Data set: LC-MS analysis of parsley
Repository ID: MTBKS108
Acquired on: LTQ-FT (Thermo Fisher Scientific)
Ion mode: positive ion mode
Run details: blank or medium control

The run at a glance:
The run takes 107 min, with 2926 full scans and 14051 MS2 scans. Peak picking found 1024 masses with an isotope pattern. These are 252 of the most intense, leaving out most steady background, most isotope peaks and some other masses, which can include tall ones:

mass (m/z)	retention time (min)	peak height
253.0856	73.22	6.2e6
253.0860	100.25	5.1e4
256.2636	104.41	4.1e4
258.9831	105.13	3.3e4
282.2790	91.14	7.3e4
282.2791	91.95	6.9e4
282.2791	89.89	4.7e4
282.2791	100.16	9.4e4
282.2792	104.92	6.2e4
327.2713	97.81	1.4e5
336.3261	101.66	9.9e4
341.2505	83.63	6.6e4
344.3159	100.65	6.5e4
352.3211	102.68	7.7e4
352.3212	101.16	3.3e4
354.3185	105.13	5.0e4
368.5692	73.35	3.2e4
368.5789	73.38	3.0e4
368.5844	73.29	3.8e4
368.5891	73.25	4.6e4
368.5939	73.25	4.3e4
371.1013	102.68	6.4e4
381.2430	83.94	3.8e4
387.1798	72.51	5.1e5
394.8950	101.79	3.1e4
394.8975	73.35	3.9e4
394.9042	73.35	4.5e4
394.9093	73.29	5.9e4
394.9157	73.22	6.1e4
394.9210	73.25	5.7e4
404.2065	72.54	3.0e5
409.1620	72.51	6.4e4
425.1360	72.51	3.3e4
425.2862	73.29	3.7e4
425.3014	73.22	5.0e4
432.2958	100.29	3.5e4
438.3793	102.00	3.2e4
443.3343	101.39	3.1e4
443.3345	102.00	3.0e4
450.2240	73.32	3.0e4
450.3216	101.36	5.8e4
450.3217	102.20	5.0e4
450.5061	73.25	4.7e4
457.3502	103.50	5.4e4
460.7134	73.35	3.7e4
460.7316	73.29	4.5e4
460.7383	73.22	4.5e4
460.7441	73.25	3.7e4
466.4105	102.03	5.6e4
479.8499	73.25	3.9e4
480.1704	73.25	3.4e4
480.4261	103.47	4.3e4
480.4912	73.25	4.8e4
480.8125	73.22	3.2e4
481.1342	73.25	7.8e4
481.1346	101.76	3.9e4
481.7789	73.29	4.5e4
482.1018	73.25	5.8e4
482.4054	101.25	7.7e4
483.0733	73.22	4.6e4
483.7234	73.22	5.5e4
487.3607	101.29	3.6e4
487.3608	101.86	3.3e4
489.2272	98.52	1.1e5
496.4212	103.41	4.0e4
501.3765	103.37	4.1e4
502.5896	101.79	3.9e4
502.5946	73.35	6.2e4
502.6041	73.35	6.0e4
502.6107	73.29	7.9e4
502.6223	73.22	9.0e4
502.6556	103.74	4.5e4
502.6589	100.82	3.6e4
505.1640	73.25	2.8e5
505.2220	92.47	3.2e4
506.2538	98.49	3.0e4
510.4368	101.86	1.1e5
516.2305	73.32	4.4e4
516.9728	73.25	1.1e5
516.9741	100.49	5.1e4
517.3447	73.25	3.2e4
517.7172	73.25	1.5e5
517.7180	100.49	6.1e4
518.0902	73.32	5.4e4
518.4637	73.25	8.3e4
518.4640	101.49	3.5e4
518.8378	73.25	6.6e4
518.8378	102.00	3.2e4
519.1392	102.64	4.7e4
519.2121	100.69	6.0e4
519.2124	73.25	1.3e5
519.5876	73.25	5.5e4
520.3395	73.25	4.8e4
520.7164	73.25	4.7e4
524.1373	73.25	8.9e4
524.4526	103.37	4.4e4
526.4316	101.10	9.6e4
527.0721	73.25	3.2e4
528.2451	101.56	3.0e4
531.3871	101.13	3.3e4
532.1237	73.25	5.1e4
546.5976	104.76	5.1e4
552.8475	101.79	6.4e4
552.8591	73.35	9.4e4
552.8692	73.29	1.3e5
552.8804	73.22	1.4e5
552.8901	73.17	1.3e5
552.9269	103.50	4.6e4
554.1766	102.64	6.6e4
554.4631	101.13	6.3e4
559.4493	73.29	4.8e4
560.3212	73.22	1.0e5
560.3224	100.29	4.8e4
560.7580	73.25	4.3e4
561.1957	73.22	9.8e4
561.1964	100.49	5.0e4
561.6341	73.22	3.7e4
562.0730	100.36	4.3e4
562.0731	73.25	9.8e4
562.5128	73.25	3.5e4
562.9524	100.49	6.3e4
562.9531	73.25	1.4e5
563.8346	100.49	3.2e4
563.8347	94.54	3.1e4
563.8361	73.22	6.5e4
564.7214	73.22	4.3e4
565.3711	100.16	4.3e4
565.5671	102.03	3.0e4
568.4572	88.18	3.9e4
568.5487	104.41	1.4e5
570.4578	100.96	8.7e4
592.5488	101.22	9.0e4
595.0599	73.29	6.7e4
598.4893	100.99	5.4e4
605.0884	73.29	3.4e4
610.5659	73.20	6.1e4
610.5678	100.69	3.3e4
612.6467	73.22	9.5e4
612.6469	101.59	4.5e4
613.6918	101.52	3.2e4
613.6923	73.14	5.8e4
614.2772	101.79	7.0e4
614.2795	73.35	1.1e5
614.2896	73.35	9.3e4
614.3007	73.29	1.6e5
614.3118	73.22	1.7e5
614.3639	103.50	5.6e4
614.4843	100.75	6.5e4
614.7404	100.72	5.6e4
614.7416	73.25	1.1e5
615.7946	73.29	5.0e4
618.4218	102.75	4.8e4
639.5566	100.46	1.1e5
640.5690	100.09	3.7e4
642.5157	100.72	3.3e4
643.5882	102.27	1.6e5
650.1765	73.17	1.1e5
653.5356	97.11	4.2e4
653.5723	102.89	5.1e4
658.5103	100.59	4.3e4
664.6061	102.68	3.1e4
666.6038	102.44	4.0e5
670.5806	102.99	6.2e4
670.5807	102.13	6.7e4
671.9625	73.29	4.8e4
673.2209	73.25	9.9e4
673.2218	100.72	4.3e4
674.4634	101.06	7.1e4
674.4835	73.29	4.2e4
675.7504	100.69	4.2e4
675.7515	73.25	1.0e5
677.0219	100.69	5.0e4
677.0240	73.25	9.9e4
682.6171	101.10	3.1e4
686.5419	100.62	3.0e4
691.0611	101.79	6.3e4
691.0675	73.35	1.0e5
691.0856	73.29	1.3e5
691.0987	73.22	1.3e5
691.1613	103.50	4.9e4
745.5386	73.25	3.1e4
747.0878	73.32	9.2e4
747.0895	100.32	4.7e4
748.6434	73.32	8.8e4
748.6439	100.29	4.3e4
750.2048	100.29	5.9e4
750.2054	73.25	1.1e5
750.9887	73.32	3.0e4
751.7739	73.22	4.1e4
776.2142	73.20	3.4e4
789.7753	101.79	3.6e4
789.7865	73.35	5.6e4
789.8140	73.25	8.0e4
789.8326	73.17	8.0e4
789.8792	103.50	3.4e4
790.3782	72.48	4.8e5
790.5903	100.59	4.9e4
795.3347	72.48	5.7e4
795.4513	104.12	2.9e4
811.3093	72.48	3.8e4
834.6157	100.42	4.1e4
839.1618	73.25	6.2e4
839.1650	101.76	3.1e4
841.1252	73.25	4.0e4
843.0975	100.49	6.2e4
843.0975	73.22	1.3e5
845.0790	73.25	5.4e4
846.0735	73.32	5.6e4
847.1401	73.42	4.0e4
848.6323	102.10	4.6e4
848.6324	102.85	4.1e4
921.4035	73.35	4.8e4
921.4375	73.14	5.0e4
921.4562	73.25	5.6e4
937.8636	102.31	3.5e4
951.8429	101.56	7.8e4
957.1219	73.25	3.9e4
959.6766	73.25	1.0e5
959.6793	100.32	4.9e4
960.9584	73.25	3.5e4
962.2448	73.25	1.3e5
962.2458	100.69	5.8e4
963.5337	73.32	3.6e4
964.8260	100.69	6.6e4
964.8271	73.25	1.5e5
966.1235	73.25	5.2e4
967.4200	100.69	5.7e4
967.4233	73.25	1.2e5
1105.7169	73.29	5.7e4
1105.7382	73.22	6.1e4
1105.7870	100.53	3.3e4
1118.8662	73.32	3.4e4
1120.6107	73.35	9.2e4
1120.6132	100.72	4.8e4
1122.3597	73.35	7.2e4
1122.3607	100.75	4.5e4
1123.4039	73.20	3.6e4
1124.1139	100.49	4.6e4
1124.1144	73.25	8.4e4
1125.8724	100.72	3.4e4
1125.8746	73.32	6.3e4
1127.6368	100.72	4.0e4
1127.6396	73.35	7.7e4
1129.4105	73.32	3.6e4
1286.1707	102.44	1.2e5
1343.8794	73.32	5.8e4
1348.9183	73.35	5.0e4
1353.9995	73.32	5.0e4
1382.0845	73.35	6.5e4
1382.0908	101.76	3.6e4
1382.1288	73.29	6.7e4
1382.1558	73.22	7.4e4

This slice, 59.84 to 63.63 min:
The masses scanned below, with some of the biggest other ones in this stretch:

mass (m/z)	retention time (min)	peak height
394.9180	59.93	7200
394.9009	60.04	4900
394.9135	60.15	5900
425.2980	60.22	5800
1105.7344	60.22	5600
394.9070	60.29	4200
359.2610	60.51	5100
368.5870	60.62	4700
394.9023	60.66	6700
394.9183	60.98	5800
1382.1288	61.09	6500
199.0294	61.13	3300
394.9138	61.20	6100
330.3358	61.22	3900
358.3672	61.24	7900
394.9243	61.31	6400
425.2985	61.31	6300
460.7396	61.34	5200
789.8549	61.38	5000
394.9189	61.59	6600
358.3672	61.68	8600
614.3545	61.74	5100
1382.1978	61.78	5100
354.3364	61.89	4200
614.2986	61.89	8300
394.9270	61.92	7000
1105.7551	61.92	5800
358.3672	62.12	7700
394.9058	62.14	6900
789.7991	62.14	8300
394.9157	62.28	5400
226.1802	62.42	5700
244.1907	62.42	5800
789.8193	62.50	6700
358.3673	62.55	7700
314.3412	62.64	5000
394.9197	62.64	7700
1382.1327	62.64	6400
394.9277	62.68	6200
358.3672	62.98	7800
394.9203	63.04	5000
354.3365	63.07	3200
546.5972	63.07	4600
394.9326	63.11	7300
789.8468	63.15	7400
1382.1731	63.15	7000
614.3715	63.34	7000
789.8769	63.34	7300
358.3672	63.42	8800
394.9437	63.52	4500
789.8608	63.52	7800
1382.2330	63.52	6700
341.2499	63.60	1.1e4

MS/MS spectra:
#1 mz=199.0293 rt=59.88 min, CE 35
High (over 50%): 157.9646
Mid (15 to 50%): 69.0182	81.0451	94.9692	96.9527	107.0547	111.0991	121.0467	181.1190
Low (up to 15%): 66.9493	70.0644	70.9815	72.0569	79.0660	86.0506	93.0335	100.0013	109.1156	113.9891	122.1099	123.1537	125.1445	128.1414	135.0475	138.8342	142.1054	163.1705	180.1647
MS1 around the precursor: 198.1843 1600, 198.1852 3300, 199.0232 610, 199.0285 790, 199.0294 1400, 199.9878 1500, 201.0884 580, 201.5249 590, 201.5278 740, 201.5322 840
Low-mass fragments fit 81.0451 C4H5N2+. The spectrum may be mixed.

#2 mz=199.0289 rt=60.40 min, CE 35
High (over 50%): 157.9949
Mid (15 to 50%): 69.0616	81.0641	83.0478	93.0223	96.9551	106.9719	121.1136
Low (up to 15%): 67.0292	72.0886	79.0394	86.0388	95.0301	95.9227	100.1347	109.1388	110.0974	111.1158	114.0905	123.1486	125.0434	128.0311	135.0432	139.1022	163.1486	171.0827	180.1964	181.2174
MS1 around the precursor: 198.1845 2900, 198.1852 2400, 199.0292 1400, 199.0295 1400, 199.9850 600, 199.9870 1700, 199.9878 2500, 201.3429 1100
Low-mass fragments fit 79.0394 C2H7O3+, 67.0292 C3H3N2+.

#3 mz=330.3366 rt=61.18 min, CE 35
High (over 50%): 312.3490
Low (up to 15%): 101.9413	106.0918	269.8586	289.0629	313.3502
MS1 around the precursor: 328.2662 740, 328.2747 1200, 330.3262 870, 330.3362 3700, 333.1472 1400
Best ion formula, uncertain: C20H44NO2+. Much of the strong signal is not assigned to this ion.

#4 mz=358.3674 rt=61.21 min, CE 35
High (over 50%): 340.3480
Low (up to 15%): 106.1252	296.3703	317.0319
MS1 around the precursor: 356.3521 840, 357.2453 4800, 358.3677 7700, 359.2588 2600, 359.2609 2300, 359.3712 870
Best ion formula, uncertain: C22H48NO2+. Much of the strong signal is not assigned to this ion.

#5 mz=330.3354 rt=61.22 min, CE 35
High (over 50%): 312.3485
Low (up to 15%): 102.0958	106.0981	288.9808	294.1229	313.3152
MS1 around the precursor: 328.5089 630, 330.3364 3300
Best ion formula, uncertain: C20H44NO2+. A better scan would help confirm this. Much of the strong signal is not assigned to this ion.

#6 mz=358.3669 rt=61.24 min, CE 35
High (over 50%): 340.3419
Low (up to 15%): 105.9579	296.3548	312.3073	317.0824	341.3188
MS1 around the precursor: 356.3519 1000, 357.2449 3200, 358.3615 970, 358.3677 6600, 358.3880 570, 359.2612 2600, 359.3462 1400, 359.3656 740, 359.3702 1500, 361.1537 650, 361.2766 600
Best ion formula, uncertain: C22H48NO2+. A better scan would help confirm this. Much of the strong signal is not assigned to this ion.

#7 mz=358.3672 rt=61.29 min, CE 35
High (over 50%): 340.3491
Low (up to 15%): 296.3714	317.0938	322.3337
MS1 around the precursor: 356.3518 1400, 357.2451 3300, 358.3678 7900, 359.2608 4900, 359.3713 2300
Best ion formula, uncertain: C22H48NO2+. Much of the strong signal is not assigned to this ion.

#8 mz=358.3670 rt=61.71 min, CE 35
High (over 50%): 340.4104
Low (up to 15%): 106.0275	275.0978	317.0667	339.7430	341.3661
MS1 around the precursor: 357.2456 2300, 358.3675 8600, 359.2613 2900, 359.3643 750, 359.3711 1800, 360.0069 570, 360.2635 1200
Best ion formula, uncertain: C22H48NO2+. Much of the strong signal is not assigned to this ion.

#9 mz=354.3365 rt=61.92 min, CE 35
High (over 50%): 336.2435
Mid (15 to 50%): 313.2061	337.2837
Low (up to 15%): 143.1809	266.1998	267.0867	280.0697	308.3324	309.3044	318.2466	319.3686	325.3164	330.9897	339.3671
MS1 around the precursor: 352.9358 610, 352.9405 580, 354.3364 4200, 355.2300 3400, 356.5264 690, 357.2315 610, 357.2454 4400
Best ion formula, uncertain: C22H44NO2+. Much of the strong signal is not assigned to this ion.

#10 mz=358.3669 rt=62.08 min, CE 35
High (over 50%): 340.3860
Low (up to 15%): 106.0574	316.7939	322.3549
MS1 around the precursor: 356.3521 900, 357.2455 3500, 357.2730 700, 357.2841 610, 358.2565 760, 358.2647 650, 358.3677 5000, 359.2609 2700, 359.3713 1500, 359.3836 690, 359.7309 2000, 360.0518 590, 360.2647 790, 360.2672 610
Best ion formula, uncertain: C22H48NO2+. A better scan would help confirm this. Much of the strong signal is not assigned to this ion.

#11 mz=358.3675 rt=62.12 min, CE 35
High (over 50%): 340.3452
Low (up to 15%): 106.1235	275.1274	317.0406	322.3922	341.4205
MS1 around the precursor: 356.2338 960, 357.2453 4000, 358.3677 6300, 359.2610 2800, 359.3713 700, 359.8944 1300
Best ion formula, uncertain: C22H48NO2+. Much of the strong signal is not assigned to this ion.

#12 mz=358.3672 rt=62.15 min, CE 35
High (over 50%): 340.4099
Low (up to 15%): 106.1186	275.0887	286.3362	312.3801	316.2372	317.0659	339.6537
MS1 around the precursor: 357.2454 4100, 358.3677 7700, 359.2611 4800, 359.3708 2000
Best ion formula, uncertain: C22H48NO2+. A better scan would help confirm this. Much of the strong signal is not assigned to this ion.

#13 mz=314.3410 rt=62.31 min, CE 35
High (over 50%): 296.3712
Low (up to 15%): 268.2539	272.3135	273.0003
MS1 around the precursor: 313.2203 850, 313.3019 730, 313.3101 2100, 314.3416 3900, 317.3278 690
The ion is C20H44NO+. A better scan would help confirm this. Much of the strong signal is not assigned to this ion.

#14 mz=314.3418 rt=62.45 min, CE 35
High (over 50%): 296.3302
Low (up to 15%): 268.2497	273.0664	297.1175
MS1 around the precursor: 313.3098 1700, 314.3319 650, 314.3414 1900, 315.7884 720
The ion is C20H44NO+. (p = 0.96).
Ranked candidates for C20H43NO [M+H]+: Paecilaminol, CCC(C)CC(C)CCCCCCCCCCC(O)C(C)N 0.10; not listed 0.90
Assigned peaks: 296.3302 C20H42N+ (H2O lost)

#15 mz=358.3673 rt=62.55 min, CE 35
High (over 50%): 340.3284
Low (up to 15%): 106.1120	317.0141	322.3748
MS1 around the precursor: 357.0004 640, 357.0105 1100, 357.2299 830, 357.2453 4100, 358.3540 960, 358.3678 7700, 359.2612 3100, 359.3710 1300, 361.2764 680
Best ion formula, uncertain: C22H48NO2+. Much of the strong signal is not assigned to this ion.

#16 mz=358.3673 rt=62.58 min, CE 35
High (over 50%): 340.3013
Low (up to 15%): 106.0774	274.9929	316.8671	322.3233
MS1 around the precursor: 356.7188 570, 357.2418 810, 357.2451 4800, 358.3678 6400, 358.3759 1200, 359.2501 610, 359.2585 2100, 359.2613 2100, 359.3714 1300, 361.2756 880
Best ion formula, uncertain: C22H48NO2+. Much of the strong signal is not assigned to this ion.

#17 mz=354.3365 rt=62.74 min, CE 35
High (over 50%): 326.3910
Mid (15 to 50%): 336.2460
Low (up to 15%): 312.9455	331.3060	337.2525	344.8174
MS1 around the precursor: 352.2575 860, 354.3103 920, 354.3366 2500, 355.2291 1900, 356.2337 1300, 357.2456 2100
Best ion formula, uncertain: C22H44NO2+. Much of the strong signal is not assigned to this ion.

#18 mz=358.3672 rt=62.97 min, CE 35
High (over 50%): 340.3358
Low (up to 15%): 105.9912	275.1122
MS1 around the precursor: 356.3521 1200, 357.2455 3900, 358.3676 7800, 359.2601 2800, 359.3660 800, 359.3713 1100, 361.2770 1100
Best ion formula, uncertain: C22H48NO2+.

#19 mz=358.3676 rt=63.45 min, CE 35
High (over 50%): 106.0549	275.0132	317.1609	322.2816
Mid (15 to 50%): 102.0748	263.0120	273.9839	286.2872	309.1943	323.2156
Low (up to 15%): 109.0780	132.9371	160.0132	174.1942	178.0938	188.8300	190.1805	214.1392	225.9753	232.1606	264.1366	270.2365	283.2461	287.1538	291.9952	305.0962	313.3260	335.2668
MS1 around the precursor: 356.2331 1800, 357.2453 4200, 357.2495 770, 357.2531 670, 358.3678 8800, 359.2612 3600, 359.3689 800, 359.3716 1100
Best ion formula, uncertain: C22H48NO2+. Much of the strong signal is not assigned to this ion.

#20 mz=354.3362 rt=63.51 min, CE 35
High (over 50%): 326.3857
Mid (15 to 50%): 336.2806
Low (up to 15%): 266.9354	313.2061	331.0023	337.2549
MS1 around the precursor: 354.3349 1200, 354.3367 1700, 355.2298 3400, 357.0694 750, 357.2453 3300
Best ion formula, uncertain: C22H44NO2+. Much of the strong signal is not assigned to this ion.

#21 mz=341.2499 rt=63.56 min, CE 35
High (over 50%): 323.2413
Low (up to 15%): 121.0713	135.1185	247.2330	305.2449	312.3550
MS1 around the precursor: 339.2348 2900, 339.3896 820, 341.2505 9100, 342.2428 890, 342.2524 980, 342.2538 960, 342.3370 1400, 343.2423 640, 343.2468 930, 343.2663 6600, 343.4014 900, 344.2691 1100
Ranked ion formulas (unconfirmed): C20H37O2S+ 0.12.

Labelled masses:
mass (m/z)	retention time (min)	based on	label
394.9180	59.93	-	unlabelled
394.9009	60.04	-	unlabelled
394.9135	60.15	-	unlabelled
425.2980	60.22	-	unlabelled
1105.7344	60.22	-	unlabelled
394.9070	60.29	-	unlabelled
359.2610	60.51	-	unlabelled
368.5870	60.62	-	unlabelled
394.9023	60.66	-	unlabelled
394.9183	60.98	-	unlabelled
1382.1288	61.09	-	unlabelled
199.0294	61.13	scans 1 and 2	unlabelled
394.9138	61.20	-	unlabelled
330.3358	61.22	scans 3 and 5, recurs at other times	tentatively C20H44NO2+ (the spectrum may be mixed) (perhaps background, or a peak's tail)
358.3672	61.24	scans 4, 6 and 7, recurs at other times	tentatively C22H48NO2+ (the spectrum may be mixed) (perhaps background, or a peak's tail)
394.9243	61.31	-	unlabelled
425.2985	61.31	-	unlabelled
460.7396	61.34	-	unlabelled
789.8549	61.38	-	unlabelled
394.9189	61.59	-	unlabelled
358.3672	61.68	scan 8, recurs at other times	tentatively C22H48NO2+ (the spectrum may be mixed) (perhaps background, or a peak's tail)
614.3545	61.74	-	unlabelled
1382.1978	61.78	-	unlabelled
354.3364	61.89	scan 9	tentatively C22H44NO2+ (the spectrum may be mixed)
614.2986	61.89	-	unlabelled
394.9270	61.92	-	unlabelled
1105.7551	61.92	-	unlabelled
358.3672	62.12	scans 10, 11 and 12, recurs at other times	tentatively C22H48NO2+ (the spectrum may be mixed) (perhaps background, or a peak's tail)
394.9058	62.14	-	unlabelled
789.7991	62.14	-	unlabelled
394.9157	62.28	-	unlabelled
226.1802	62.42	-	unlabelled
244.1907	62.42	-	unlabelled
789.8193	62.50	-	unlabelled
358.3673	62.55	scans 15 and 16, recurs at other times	tentatively C22H48NO2+ (the spectrum may be mixed) (perhaps background, or a peak's tail)
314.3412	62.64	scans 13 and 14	probably C20H44NO+ (the spectrum may be mixed)
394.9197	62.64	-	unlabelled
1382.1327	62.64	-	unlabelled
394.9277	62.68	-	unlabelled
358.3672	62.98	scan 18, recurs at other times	tentatively C22H48NO2+ (perhaps background, or a peak's tail)
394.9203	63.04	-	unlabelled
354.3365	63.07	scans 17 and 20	tentatively C22H44NO2+ (the spectrum may be mixed)
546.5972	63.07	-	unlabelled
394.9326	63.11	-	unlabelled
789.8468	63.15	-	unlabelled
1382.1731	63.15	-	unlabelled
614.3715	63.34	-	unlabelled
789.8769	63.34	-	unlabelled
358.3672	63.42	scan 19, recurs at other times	tentatively C22H48NO2+ (the spectrum may be mixed) (perhaps background, or a peak's tail)
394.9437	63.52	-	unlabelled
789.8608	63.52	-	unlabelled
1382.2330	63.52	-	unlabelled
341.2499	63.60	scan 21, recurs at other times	unlabelled (perhaps background, or a peak's tail)